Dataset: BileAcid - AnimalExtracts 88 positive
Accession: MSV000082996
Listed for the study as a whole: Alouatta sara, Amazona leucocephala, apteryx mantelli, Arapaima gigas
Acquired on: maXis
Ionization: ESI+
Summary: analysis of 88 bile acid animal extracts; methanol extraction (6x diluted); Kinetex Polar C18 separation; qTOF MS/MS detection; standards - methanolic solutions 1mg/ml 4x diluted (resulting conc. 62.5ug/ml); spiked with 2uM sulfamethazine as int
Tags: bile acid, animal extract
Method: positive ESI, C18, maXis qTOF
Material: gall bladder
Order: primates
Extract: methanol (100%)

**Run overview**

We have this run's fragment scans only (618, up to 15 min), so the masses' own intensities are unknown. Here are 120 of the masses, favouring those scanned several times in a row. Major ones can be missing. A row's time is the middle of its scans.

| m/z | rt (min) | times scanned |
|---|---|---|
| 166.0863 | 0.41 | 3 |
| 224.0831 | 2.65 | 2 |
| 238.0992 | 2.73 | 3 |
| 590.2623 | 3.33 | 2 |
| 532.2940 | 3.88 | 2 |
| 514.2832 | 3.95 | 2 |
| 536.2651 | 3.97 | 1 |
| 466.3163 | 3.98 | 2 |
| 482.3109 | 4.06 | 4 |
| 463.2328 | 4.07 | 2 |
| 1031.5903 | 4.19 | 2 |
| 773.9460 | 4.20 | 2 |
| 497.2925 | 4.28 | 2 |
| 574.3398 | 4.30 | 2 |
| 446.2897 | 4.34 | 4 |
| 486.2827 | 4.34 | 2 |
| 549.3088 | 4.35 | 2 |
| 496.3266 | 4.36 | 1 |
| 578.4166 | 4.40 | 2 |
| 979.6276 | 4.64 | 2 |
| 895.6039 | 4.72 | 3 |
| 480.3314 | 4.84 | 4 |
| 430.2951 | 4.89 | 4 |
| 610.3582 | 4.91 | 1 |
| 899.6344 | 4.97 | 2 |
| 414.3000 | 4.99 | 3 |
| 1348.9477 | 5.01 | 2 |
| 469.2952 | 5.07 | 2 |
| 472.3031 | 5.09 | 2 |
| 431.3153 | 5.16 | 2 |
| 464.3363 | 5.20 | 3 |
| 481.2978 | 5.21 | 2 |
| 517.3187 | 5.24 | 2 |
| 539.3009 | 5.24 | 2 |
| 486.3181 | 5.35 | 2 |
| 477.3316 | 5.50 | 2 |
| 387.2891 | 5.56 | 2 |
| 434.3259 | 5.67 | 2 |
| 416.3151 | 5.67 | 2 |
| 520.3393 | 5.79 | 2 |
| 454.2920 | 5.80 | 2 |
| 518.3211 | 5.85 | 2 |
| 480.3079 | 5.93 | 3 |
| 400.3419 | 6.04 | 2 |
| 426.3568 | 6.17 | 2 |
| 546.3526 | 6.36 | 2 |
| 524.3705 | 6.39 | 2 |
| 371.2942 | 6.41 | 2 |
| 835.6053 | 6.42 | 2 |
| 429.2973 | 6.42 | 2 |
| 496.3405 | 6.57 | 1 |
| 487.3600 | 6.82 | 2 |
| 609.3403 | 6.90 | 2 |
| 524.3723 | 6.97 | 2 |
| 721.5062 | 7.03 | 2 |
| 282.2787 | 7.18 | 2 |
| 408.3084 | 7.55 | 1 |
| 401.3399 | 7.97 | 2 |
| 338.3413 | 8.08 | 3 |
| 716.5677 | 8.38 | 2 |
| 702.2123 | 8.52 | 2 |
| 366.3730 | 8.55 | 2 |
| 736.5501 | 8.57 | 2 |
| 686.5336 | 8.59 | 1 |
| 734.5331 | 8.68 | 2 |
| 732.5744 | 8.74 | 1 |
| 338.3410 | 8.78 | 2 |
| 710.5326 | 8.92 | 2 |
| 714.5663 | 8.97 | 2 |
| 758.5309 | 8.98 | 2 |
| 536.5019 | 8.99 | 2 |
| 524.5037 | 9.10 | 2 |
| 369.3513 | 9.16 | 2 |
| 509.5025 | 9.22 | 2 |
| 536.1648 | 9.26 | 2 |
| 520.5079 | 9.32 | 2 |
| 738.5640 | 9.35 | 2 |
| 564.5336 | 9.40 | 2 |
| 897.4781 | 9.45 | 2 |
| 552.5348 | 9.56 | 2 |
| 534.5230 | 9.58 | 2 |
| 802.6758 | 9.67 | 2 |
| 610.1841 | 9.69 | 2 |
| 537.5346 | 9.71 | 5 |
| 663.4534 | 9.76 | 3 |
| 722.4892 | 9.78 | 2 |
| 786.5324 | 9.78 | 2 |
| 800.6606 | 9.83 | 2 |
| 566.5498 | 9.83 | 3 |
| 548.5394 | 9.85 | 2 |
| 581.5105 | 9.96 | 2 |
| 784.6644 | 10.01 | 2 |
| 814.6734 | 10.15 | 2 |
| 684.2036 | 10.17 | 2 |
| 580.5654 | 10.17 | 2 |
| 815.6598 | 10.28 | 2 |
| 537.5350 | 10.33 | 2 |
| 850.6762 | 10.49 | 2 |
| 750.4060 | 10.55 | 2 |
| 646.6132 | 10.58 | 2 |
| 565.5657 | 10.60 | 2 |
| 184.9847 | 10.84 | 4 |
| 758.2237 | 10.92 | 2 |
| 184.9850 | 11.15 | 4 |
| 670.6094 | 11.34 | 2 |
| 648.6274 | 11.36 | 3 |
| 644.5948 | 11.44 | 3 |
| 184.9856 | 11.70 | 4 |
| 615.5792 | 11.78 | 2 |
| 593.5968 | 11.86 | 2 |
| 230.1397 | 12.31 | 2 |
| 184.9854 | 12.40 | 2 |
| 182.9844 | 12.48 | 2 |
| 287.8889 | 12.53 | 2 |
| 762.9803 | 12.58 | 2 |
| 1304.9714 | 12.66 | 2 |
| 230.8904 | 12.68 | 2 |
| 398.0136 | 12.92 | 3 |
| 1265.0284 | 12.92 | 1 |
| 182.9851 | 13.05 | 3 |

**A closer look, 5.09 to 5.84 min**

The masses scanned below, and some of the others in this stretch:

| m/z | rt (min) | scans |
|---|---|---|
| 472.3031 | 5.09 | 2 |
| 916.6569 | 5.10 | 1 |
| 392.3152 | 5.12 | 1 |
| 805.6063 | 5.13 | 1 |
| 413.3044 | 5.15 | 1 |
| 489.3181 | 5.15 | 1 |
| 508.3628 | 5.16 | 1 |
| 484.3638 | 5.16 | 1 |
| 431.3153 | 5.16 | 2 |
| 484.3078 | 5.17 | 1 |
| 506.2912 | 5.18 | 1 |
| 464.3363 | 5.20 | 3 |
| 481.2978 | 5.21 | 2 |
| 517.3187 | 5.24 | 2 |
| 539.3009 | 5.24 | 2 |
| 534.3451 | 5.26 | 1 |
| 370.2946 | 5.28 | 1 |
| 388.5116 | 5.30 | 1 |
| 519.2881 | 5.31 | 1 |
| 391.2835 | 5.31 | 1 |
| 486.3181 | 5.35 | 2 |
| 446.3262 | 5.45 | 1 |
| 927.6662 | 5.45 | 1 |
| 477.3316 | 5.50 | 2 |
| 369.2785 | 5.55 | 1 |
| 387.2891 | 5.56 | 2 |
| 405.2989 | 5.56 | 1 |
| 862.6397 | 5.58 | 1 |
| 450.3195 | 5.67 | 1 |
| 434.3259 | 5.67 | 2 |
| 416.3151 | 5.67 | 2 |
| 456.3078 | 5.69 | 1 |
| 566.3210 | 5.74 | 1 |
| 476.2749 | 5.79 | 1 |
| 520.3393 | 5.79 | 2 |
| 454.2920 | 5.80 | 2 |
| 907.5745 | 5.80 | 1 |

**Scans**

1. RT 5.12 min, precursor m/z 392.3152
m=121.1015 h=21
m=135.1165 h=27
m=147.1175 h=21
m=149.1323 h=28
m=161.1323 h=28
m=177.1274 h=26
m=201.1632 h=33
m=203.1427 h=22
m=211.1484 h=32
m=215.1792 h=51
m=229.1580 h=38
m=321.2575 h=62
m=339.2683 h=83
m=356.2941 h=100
The ion is C24H42NO3+. Estimated probability 0.93. Likely class: Steroids and steroid derivatives.
Peaks:
121.1015 C9H13+
135.1165 C10H15+
147.1175 C11H15+
149.1323 C11H17+
161.1323 C12H17+
177.1274 C12H17O+
201.1632 C15H21+
203.1427 C14H19O+
211.1484 C16H19+
215.1792 C16H23+
321.2575 C24H33+
339.2683 C24H35O+
356.2941 C24H38NO+

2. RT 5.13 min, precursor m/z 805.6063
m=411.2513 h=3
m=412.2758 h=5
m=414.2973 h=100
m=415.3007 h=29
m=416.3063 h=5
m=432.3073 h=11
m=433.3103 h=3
Tentative composition C48H82N2NaO6+. Estimated probability 0.62.
Peaks:
414.2973 C24H41NNaO3+
432.3073 C24H43NNaO4+

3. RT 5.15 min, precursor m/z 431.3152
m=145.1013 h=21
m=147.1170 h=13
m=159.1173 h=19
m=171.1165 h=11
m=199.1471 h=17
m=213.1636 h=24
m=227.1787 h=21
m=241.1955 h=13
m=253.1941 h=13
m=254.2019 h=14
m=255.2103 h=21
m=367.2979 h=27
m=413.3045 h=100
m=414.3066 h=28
Likely formula C27H46O6 ([M+H-2H2O]+, ion C27H43O4+). Estimated probability 0.71. Likely class: Steroids and steroid derivatives.
Possible structures (probability):
CC(CCCC(C)(O)C(=O)O)C1CCC2C3C(O)CC4CC(O)CCC4(C)C3CC(O)C12C as [M+H-2H2O]+: 12%
CC(=CCCC(C)C1CCC2C3C(O)CC4CC(O)CCC4(C)C3CC(O)C12C)C(=O)O as [M+H-H2O]+: 4%
CC(CCC(O)C(C)C(=O)O)C1CCC2C3C(O)CC4CC(O)CCC4(C)C3CC(O)C12C as [M+H-2H2O]+: 3%
none of these: 81%
Peaks:
145.1013 C11H13+
147.1170 C11H15+
159.1173 C12H15+
171.1165 C13H15+
199.1471 C15H19+
213.1636 C16H21+
227.1787 C17H23+
241.1955 C18H25+
253.1941 C19H25+
254.2019 C19H26+•
255.2103 C19H27+
367.2979 C26H39O+
413.3045 C27H41O3+

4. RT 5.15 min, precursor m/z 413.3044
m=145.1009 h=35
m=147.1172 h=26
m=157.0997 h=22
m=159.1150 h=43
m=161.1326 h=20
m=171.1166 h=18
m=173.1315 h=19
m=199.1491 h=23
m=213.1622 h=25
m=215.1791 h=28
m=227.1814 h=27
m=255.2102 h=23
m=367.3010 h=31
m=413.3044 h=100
Likely formula C27H44O5 ([M+H-2H2O]+, ion C27H41O3+).

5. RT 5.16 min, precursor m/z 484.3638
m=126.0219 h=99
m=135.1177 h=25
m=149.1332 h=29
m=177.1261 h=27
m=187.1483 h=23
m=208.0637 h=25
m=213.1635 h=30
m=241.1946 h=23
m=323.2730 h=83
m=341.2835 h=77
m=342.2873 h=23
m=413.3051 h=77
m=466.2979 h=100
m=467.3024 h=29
Appears at about the same time as scan 3, and together they fit one molecule, C27H46O6, as [M+H-2H2O]+ there and [M+NH4]+ here. Going by this scan only: No formula scored well. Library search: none.

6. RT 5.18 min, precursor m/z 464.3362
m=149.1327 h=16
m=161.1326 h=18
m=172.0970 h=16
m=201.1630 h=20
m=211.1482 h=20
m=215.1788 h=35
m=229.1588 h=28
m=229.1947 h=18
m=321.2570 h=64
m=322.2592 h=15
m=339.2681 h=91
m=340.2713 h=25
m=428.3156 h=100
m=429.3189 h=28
[M+H]+ of C27H45NO5: Ala-DCA, CC(NC(=O)CCC(C)C1CCC2C3CCC4CC(O)CCC4(C)C3CC(O)C12C)C(=O)O, or an isomer much like it. Estimated probability 0.96. Likely class: Steroids and steroid derivatives.
Possible structures for C27H45NO5 [M+H]+ (probability):
Ala-DCA, CC(NC(=O)CCC(C)C1CCC2C3CCC4CC(O)CCC4(C)C3CC(O)C12C)C(=O)O: 17%
CC(CCC(=O)N(C)CC(=O)O)C1CCC2C3C(O)CC4CCCCC4(C)C3CC(O)C12C: 4%
CC(CCC(=O)N(C)CC(=O)O)C1CCC2C3CCC4CC(O)CCC4(C)C3CC(O)C12C: 3%
none of these: 76%
Peaks:
149.1327 C11H17+
161.1326 C12H17+
172.0970 C8H14NO3+
201.1630 C15H21+
211.1482 C16H19+
215.1788 C16H23+
229.1588 C16H21O+
229.1947 C17H25+
321.2570 C24H33+
339.2681 C24H35O+
428.3156 C27H42NO3+

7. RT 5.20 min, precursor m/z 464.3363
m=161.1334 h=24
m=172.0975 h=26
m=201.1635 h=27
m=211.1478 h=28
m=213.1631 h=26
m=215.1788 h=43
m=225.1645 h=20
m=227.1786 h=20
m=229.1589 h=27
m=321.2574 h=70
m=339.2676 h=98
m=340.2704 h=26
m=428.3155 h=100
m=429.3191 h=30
[M+H]+ of C27H45NO5: Ala-DCA, CC(NC(=O)CCC(C)C1CCC2C3CCC4CC(O)CCC4(C)C3CC(O)C12C)C(=O)O, or an isomer much like it. Estimated probability 0.96. Likely class: Steroids and steroid derivatives.
Possible structures for C27H45NO5 [M+H]+ (probability):
Ala-DCA, CC(NC(=O)CCC(C)C1CCC2C3CCC4CC(O)CCC4(C)C3CC(O)C12C)C(=O)O: 17%
CC(CCC(=O)N(C)CC(=O)O)C1CCC2C3C(O)CC4CCCCC4(C)C3CC(O)C12C: 4%
CC(CCC(=O)N(C)CC(=O)O)C1CCC2C3CCC4CC(O)CCC4(C)C3CC(O)C12C: 3%
none of these: 76%
Peaks:
172.0975 C8H14NO3+
201.1635 C15H21+
211.1478 C16H19+
213.1631 C16H21+
215.1788 C16H23+
227.1786 C17H23+
229.1589 C16H21O+
321.2574 C24H33+
339.2676 C24H35O+
428.3155 C27H42NO3+

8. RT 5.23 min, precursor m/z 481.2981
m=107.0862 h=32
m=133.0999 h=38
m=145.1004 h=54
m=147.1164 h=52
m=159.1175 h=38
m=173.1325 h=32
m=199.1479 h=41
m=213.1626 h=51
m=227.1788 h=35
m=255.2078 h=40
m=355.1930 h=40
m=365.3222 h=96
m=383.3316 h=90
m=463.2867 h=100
Level 3: related to the [M+H-2H2O]+ ion of a known compound, CC(CCCC(C)(O)COS(=O)(=O)O)C1CCC2C3C(O)CC4CC(O)CCC4(C)C3CC(O)C12C, with -O (-15.9949 Da). (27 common, 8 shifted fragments) That gives C27H45O5S+. Treat the relationship as a lead only.
Peaks:
107.0862 C8H11+
145.1004 C11H13+
147.1164 C11H15+
159.1175 C12H15+
173.1325 C13H17+
199.1479 C15H19+
213.1626 C16H21+
227.1788 C17H23+
365.3222 C24H45S+
383.3316 C27H43O+
463.2867 C27H43O4S+

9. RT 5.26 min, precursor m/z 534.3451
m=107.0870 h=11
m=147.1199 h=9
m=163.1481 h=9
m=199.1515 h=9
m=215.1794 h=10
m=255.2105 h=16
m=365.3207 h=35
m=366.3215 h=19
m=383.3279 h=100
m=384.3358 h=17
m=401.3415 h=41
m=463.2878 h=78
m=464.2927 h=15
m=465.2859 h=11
Tentative composition C27H52NO7S+.

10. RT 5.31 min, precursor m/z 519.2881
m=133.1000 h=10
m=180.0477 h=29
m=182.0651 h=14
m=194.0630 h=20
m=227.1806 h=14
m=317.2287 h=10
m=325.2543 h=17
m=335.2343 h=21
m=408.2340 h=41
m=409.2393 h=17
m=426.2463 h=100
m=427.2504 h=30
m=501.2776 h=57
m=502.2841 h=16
Tentative composition C28H43N2O5S+. Estimated probability 0.56.
Peaks:
180.0477 C9H10NOS+
194.0630 C10H12NOS+
317.2287 C21H33S+
325.2543 C20H37OS+
408.2340 C26H34NOS+
426.2463 C26H36NO2S+
501.2776 C28H41N2O4S+
502.2841 C28H42N2O4S+•

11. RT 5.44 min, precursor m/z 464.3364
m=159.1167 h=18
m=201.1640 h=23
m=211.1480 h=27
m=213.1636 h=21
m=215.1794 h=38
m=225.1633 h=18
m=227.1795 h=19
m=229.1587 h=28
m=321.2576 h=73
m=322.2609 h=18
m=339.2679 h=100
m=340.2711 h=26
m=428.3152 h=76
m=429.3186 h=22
[M+H]+ of C27H45NO5: Ala-DCA, CC(NC(=O)CCC(C)C1CCC2C3CCC4CC(O)CCC4(C)C3CC(O)C12C)C(=O)O, or an isomer much like it. Estimated probability 0.96. Likely class: Steroids and steroid derivatives.
Possible structures for C27H45NO5 [M+H]+ (probability):
Ala-DCA, CC(NC(=O)CCC(C)C1CCC2C3CCC4CC(O)CCC4(C)C3CC(O)C12C)C(=O)O: 17%
CC(CCC(=O)N(C)CC(=O)O)C1CCC2C3C(O)CC4CCCCC4(C)C3CC(O)C12C: 4%
CC(CCC(=O)N(C)CC(=O)O)C1CCC2C3CCC4CC(O)CCC4(C)C3CC(O)C12C: 3%
none of these: 76%
Peaks:
159.1167 C12H15+
201.1640 C15H21+
211.1480 C16H19+
213.1636 C16H21+
215.1794 C16H23+
225.1633 C17H21+
227.1795 C17H23+
229.1587 C16H21O+
321.2576 C24H33+
339.2679 C24H35O+
428.3152 C27H42NO3+

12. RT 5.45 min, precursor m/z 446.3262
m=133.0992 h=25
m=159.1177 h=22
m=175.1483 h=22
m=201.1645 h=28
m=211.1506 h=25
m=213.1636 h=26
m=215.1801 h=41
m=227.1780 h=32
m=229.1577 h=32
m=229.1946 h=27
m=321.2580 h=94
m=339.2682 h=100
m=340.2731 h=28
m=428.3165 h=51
The ion is C27H44NO4+. Estimated probability 1.00. Likely class: Steroids and steroid derivatives.
Peaks:
175.1483 C13H19+
213.1636 C16H21+
215.1801 C16H23+
229.1577 C16H21O+
229.1946 C17H25+
321.2580 C24H33+
339.2682 C24H35O+
428.3165 C27H42NO3+

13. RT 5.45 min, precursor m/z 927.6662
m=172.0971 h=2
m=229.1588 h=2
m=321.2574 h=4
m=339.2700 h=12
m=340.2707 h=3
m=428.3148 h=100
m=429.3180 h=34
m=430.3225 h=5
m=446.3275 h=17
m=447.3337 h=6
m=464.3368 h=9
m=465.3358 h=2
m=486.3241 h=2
The ion is C54H91N2O10+. Estimated probability 0.99. Likely class: Steroids and steroid derivatives.
Possible structures for C27H45NO5 [2M+H]+ (probability):
COC(=O)CNC(=O)CCC(C)C1CCC2C3C(O)CC4CC(O)CCC4(C)C3CCC12C: 13%
Sarcoursodeoxycholic acid, CC(CCC(=O)N(C)CC(=O)O)C1CCC2C3C(O)CC4CC(O)CCC4(C)C3CCC12C: 10%
Ala-HDCA, CC(NC(=O)CCC(C)C1CCC2C3CC(O)C4CC(O)CCC4(C)C3CCC12C)C(=O)O (in silico): 7%
Alanine conjugated chenodeoxycholic acid, CC(NC(=O)CCC(C)C1CCC2C3C(O)CC4CC(O)CCC4(C)C3CCC12C)C(=O)O: 5%
none of these: 65%
Peaks:
428.3148 C27H42NO3+
446.3275 C30H42N2O+•
464.3368 C27H46NO5+

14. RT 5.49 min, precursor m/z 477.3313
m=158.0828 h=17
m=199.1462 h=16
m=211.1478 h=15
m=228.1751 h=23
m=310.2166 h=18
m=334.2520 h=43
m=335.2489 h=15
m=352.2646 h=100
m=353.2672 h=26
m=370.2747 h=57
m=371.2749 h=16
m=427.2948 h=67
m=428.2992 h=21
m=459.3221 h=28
Tentative composition C27H45N2O5+.

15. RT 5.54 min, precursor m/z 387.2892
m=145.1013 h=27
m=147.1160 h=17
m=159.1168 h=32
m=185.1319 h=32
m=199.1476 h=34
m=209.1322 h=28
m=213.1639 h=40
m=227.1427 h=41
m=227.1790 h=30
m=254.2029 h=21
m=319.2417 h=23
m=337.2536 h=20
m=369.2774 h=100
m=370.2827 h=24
The ion is C25H39O3+. Estimated probability 1.00. Likely class: Steroids and steroid derivatives.
Peaks:
145.1013 C11H13+
147.1160 C11H15+
159.1168 C12H15+
185.1319 C14H17+
199.1476 C15H19+
209.1322 C16H17+
213.1639 C16H21+
227.1427 C16H19O+
227.1790 C17H23+
254.2029 C19H26+•
319.2417 C24H31+
369.2774 C25H37O2+

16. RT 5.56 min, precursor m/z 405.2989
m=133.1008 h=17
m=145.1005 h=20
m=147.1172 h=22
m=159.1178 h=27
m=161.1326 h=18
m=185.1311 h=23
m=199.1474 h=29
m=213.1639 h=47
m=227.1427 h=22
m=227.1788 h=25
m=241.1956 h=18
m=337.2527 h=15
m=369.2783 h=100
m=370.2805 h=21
The ion is C25H41O4+. Estimated probability 1.00. Likely class: Steroids and steroid derivatives.
Peaks:
133.1008 C10H13+
145.1005 C11H13+
147.1172 C11H15+
161.1326 C12H17+
199.1474 C15H19+
213.1639 C16H21+
227.1788 C17H23+
241.1956 C18H25+
337.2527 C24H33O+
369.2783 C25H37O2+

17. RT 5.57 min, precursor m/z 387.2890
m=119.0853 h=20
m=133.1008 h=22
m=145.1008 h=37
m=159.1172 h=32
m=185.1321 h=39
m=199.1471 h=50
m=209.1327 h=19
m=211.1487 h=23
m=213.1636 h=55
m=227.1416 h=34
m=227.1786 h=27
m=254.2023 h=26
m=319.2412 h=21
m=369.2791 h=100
The ion is C25H39O3+. Estimated probability 1.00. Likely class: Steroids and steroid derivatives.
Peaks:
119.0853 C9H11+
133.1008 C10H13+
145.1008 C11H13+
159.1172 C12H15+
185.1321 C14H17+
199.1471 C15H19+
209.1327 C16H17+
211.1487 C16H19+
213.1636 C16H21+
227.1786 C17H23+
254.2023 C19H26+•
319.2412 C24H31+
369.2791 C25H37O2+

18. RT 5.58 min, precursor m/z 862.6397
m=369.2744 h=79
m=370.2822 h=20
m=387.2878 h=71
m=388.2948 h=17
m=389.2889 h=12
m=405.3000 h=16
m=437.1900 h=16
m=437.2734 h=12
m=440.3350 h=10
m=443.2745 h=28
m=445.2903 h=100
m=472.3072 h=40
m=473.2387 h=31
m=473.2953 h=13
Tentative composition C50H88NO10+. Another ion of the same compound would help confirm this.

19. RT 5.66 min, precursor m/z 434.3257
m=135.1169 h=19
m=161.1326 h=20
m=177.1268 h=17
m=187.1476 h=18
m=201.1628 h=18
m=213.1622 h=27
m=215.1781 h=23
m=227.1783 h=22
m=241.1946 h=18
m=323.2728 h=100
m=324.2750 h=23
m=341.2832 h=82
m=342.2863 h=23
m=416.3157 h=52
Tentative: Glycolithocholic acid (C26H43NO4, [M+H]+), CC(CCC(=O)NCC(=O)O)C1CCC2C3CCC4CC(O)CCC4(C)C3CCC12C, or a close isomer. Belongs to Steroids and steroid derivatives.
Peaks:
135.1169 C10H15+
161.1326 C12H17+
187.1476 C14H19+
201.1628 C15H21+
227.1783 C17H23+
241.1946 C18H25+
323.2728 C24H35+
341.2832 C24H37O+
416.3157 C26H42NO3+

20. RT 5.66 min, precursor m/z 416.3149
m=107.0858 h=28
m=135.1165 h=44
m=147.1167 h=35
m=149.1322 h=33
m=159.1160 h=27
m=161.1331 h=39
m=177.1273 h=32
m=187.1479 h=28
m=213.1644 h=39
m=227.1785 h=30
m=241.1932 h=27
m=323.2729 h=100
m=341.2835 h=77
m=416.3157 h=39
Comes out with scan 19, and together they fit one molecule, C26H43NO4, as [M+H]+ there and [M+H-H2O]+ here. The ion is then C26H42NO3+.
Peaks:
107.0858 C8H11+
135.1165 C10H15+
147.1167 C11H15+
149.1322 C11H17+
159.1160 C12H15+
161.1331 C12H17+
177.1273 C12H17O+
187.1479 C14H19+
213.1644 C16H21+
227.1785 C17H23+
323.2729 C24H35+
341.2835 C24H37O+
416.3157 C26H42NO3+ (precursor)

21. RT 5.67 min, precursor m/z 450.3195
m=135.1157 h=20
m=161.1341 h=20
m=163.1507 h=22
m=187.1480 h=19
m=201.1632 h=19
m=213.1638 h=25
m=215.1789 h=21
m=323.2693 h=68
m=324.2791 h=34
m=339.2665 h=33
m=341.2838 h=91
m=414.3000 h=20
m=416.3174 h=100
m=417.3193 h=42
No formula scored well. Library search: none.

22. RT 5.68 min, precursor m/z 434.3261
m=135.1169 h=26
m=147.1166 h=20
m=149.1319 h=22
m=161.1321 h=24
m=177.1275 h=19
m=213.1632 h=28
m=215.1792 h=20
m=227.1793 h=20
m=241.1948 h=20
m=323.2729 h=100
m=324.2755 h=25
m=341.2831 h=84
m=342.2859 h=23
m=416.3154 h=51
C26H43NO4, [M+H]+: Glycolithocholic acid or an isomer (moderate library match). C1CC2(C)C(C(C)CCC(=O)NCC(=O)O)CCC2C2CCC3CC(O)CCC3(C)C12. (Lipids and lipid-like molecules > Steroids and steroid derivatives).
Peaks:
135.1169 C10H15+
147.1166 C11H15+
149.1319 C11H17+
161.1321 C12H17+
213.1632 C16H21+
215.1792 C16H23+
227.1793 C17H23+
241.1948 C18H25+
323.2729 C24H35+
341.2831 C24H37O+
416.3154 C26H42NO3+

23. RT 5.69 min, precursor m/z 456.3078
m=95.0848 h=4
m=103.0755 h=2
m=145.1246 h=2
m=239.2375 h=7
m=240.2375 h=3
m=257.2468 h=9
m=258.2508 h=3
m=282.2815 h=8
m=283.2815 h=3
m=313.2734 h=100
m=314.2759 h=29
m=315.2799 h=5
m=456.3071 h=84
Appears at about the same time as scan 19, and together they fit one molecule, C26H43NO4, as [M+H]+ there and [M+Na]+ here. Tentatively Glycolithocholic acid, CC(CCC(=O)NCC(=O)O)C1CCC2C3CCC4CC(O)CCC4(C)C3CCC12C (C26H43NO4, [M+Na]+). Estimated probability 0.60. Likely class: Steroids and steroid derivatives. Another ion of the same compound would help confirm this.
Peaks:
239.2375 C16H31O+
257.2468 C16H33O2+
313.2734 C19H37O3+
456.3071 C26H43NNaO4+ (precursor)

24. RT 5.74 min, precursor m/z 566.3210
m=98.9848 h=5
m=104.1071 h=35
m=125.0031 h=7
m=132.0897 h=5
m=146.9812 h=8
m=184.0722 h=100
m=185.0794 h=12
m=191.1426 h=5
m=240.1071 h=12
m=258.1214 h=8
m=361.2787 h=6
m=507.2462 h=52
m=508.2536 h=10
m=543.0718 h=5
The ion is C28H50NNaO7P+. Estimated probability 1.00. Likely class: Glycerophospholipids.
Peaks:
104.1071 C5H14NO+
146.9812 C2H5NaO4P+
191.1426 C13H19O+
507.2462 C25H41NaO7P+

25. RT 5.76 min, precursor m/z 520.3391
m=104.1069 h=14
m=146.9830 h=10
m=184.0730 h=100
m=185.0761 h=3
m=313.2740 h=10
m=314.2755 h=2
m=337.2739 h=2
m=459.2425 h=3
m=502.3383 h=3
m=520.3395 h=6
A weak lead: LPC 18:2, C26H50NO7P, [M+H]+. Estimated probability 0.54.
Peaks:
104.1069 C5H14NO+
146.9830 C4H4O4P+
184.0730 C5H15NO4P+
313.2740 C19H37O3+
520.3395 C26H51NO7P+ (precursor)

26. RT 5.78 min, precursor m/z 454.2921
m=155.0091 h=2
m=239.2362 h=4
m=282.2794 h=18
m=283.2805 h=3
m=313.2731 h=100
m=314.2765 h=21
LPE 16:0, C21H44NO7P, [M+H]+; lysophosphatidylethanolamine by its class-specific fragments.
Peaks:
239.2362 C16H31O+
282.2794 C18H36NO+
313.2731 C19H37O3+

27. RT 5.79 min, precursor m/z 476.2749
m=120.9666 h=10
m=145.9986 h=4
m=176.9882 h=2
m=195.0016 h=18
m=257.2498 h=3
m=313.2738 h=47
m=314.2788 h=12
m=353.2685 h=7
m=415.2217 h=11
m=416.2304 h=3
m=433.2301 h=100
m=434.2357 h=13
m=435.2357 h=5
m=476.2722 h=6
Appears at about the same time as scan 26, and together they fit one molecule, C21H44NO7P, as [M+H]+ there and [M+Na]+ here. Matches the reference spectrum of LPE 16:0: C21H44NO7P, ion [M+Na]+. Belongs to lysophosphatidylethanolamine.
Peaks:
313.2738 C19H37O3+
415.2217 C19H37NaO6P+
476.2722 C21H44NNaO7P+ (precursor)

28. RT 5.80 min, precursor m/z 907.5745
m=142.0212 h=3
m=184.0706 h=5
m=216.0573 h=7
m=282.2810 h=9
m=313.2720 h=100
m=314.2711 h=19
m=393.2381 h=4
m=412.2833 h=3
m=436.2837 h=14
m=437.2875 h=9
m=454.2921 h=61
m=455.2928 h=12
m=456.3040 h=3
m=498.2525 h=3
Appears at about the same time as scan 26, and the two masses fit one molecule, C21H44NO7P, as [M+H]+ there and [2M+H]+ here. The ion is then C42H89N2O14P2+.

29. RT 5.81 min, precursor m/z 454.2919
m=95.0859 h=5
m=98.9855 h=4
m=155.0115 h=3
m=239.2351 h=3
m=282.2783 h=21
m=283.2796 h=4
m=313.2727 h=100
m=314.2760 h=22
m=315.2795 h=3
Fragments are those of a lysophosphatidylethanolamine. Mass fits LPE 16:0, C21H44NO7P, as [M+H]+.
Peaks:
95.0859 C7H11+
282.2783 C18H36NO+
313.2727 C19H37O3+

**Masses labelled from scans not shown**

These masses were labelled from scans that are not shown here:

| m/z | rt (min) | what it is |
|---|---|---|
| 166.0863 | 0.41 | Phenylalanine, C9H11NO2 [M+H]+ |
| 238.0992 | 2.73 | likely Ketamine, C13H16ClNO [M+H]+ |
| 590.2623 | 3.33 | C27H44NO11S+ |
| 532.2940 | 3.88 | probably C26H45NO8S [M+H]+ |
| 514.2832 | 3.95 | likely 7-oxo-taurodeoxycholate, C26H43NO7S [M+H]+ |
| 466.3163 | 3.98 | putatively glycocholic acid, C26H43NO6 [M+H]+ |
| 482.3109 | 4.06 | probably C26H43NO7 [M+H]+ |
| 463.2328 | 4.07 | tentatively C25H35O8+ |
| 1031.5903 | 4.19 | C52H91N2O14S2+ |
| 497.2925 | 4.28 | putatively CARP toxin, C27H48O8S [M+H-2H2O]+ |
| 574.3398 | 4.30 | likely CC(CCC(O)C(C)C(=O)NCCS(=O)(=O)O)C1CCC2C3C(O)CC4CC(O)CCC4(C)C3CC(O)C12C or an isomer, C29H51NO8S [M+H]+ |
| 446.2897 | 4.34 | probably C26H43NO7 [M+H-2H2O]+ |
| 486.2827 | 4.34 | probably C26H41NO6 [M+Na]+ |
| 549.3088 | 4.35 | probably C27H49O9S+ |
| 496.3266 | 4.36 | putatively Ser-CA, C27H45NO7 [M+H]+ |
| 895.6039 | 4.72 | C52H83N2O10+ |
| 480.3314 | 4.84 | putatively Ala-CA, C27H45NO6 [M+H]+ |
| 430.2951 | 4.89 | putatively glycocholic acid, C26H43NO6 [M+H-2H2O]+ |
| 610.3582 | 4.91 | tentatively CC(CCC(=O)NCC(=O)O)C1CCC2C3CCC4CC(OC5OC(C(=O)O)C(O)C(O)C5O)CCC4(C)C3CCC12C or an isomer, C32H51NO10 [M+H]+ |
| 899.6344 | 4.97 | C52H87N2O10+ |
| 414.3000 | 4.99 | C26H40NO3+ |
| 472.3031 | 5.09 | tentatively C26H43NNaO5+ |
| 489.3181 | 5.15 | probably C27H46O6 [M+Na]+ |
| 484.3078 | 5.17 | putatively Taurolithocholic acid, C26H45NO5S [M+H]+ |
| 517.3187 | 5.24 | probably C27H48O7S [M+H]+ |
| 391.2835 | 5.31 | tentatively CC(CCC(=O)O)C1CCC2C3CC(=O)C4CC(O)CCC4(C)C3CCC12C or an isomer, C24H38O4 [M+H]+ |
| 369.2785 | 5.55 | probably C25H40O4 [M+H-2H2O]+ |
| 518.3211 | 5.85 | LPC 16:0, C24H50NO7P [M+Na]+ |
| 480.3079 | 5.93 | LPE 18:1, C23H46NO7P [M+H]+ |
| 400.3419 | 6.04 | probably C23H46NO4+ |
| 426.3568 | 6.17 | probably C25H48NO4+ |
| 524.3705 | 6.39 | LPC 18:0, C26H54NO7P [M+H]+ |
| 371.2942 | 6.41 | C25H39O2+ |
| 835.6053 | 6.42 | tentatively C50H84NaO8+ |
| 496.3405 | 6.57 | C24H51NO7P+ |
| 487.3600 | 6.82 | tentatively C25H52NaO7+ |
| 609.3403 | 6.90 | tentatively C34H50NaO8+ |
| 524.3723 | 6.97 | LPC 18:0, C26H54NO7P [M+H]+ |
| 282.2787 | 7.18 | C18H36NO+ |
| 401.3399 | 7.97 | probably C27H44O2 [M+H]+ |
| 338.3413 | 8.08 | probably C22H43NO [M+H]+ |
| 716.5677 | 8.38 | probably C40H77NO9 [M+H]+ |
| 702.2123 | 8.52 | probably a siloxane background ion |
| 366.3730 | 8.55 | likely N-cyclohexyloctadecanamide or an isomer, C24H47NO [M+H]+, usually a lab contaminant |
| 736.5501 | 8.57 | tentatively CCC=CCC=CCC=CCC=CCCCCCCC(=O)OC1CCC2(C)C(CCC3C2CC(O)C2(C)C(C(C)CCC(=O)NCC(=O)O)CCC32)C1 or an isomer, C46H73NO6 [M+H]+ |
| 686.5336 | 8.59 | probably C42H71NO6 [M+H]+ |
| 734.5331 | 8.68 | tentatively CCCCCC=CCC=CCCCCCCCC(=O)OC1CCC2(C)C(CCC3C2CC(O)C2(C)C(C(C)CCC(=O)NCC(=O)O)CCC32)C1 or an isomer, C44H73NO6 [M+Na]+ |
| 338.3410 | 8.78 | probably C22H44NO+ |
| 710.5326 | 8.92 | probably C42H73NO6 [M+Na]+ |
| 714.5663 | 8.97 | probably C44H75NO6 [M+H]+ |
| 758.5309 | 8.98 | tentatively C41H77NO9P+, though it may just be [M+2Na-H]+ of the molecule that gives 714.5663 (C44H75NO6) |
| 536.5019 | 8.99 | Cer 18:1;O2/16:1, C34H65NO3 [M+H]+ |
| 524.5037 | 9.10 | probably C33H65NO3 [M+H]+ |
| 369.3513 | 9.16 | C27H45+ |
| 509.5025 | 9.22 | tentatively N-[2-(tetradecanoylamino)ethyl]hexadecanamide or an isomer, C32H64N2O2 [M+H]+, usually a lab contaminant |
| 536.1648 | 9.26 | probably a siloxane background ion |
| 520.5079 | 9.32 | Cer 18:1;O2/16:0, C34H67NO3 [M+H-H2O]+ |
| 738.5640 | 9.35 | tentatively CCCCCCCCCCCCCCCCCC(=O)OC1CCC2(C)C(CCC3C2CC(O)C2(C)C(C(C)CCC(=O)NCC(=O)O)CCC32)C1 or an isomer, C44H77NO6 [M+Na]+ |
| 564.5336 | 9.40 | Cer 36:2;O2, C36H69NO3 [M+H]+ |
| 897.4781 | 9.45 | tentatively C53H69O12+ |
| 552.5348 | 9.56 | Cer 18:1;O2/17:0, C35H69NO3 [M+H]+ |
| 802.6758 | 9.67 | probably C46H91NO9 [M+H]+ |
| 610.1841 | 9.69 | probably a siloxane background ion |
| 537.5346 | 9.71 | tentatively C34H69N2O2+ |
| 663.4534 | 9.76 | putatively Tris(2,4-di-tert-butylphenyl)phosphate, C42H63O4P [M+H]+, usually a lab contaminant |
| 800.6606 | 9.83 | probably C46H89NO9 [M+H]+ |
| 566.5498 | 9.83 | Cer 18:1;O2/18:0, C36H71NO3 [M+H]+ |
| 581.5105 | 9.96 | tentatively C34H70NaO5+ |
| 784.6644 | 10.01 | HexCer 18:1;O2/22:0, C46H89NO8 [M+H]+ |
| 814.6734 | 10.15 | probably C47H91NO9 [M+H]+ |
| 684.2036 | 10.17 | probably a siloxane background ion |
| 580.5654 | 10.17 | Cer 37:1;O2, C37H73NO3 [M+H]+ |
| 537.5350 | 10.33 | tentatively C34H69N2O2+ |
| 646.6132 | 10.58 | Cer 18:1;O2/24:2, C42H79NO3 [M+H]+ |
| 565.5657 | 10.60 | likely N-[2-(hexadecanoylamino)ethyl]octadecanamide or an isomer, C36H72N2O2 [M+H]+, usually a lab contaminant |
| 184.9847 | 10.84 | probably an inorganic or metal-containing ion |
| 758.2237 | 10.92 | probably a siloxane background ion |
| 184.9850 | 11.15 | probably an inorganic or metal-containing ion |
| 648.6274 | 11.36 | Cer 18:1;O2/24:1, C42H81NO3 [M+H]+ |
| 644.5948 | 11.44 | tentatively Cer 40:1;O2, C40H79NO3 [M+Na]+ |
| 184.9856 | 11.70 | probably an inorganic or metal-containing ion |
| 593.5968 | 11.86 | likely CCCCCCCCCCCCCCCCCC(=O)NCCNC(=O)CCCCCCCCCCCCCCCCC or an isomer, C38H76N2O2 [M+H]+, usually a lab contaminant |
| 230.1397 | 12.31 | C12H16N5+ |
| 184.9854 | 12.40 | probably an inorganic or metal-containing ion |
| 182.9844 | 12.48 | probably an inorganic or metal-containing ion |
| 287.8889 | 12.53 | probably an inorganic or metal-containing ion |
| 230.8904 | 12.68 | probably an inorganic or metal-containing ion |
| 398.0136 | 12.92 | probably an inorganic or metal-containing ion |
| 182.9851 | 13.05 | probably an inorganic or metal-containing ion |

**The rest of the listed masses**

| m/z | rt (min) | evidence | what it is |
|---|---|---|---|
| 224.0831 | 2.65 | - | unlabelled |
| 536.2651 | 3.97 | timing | probably [M+Na]+ of the molecule that gives 514.2832 (likely 7-oxo-taurodeoxycholate) |
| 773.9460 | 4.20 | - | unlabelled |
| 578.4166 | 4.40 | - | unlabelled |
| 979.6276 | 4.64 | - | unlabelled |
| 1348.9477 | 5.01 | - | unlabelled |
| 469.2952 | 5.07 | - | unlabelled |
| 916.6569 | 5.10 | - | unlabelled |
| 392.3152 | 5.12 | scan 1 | C24H42NO3+ |
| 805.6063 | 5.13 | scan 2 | tentatively C48H82N2NaO6+ |
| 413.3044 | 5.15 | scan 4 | probably C27H44O5 [M+H-2H2O]+ |
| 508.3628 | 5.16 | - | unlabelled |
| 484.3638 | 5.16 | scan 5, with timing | probably [M+NH4]+ of the molecule that gives 489.3181 (C27H46O6) |
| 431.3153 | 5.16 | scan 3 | probably C27H46O6 [M+H-2H2O]+ |
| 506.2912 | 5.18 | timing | probably [M+Na]+ of the molecule that gives 484.3078 (putatively Taurolithocholic acid) |
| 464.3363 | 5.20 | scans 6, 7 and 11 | Ala-DCA or an isomer, C27H45NO5 [M+H]+ |
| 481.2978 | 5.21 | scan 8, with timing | probably [M+H-2H2O]+ of the molecule that gives 517.3187 (C27H48O7S) |
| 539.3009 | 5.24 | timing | probably [M+Na]+ of the molecule that gives 517.3187 (C27H48O7S) |
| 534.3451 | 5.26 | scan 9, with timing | probably [M+NH4]+ of the molecule that gives 517.3187 (C27H48O7S) |
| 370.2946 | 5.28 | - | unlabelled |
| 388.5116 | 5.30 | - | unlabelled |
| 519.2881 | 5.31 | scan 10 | tentatively C28H43N2O5S+ |
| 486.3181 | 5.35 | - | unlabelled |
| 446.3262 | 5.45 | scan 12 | C27H44NO4+ |
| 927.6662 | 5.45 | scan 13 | C54H91N2O10+ |
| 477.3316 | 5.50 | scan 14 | tentatively C27H45N2O5+ |
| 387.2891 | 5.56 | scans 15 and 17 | C25H39O3+ |
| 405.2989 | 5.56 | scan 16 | C25H41O4+ |
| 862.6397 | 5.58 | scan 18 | tentatively C50H88NO10+ |
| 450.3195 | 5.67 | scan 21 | unlabelled |
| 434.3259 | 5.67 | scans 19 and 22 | tentatively Glycolithocholic acid or an isomer, C26H43NO4 [M+H]+ |
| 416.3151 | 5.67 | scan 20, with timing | probably [M+H-H2O]+ of the molecule that gives 434.3259 (tentatively Glycolithocholic acid or an isomer) |
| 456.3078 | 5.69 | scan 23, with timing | probably [M+Na]+ of the molecule that gives 434.3259 (tentatively Glycolithocholic acid or an isomer) |
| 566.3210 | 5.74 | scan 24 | C28H50NNaO7P+ |
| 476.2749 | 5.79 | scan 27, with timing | probably [M+Na]+ of the molecule that gives 454.2920 (LPE 16:0) |
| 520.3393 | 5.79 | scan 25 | tentatively LPC 18:2, C26H50NO7P [M+H]+ |
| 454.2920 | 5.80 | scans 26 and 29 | LPE 16:0, C21H44NO7P [M+H]+ |
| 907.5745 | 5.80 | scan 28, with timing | probably [2M+H]+ of the molecule that gives 454.2920 (LPE 16:0) |
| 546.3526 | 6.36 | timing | probably [M+Na]+ of the molecule that gives 524.3705 (LPC 18:0) |
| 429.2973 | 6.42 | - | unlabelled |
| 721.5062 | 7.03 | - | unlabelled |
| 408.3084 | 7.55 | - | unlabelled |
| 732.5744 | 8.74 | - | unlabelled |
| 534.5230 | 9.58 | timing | probably [M+H-H2O]+ of the molecule that gives 552.5348 (Cer 18:1;O2/17:0) |
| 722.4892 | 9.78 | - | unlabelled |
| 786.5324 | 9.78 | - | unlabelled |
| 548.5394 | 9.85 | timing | probably [M+H-H2O]+ of the molecule that gives 566.5498 (Cer 18:1;O2/18:0) |
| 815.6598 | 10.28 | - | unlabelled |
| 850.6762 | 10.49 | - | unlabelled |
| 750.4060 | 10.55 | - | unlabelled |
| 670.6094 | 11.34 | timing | probably [M+Na]+ of the molecule that gives 648.6274 (Cer 18:1;O2/24:1) |
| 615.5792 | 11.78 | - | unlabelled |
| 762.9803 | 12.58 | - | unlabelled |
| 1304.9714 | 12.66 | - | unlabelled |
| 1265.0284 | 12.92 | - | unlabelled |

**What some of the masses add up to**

- At 3.95 min, 2 masses probably come from one molecule, likely 7-oxo-taurodeoxycholate (C26H43NO7S): 514.2832 [M+H]+ and 536.2651 [M+Na]+.
- At 5.15 min, 2 masses probably come from one molecule, C27H46O6: 489.3181 [M+Na]+ and 484.3638 [M+NH4]+.
- At 5.17 min, 2 masses probably come from one molecule, putatively Taurolithocholic acid (C26H45NO5S): 484.3078 [M+H]+ and 506.2912 [M+Na]+.
- At 5.24 min, 4 masses probably come from one molecule, C27H48O7S: 517.3187 [M+H]+, 539.3009 [M+Na]+, 534.3451 [M+NH4]+ and 481.2978 [M+H-2H2O]+.
- At 5.67 min, 3 masses probably come from one molecule, tentatively Glycolithocholic acid or an isomer (C26H43NO4): 434.3259 [M+H]+, 456.3078 [M+Na]+ and 416.3151 [M+H-H2O]+.
- At 5.80 min, 3 masses probably come from one molecule, LPE 16:0 (C21H44NO7P): 454.2920 [M+H]+, 476.2749 [M+Na]+ and 907.5745 [2M+H]+.
- At 6.39 min, 2 masses probably come from one molecule, LPC 18:0 (C26H54NO7P): 524.3705 [M+H]+ and 546.3526 [M+Na]+.
- At 9.56 min, 2 masses probably come from one molecule, Cer 18:1;O2/17:0 (C35H69NO3): 552.5348 [M+H]+ and 534.5230 [M+H-H2O]+.
- At 9.83 min, 2 masses probably come from one molecule, Cer 18:1;O2/18:0 (C36H71NO3): 566.5498 [M+H]+ and 548.5394 [M+H-H2O]+.
- At 11.36 min, 2 masses probably come from one molecule, Cer 18:1;O2/24:1 (C42H81NO3): 648.6274 [M+H]+ and 670.6094 [M+Na]+.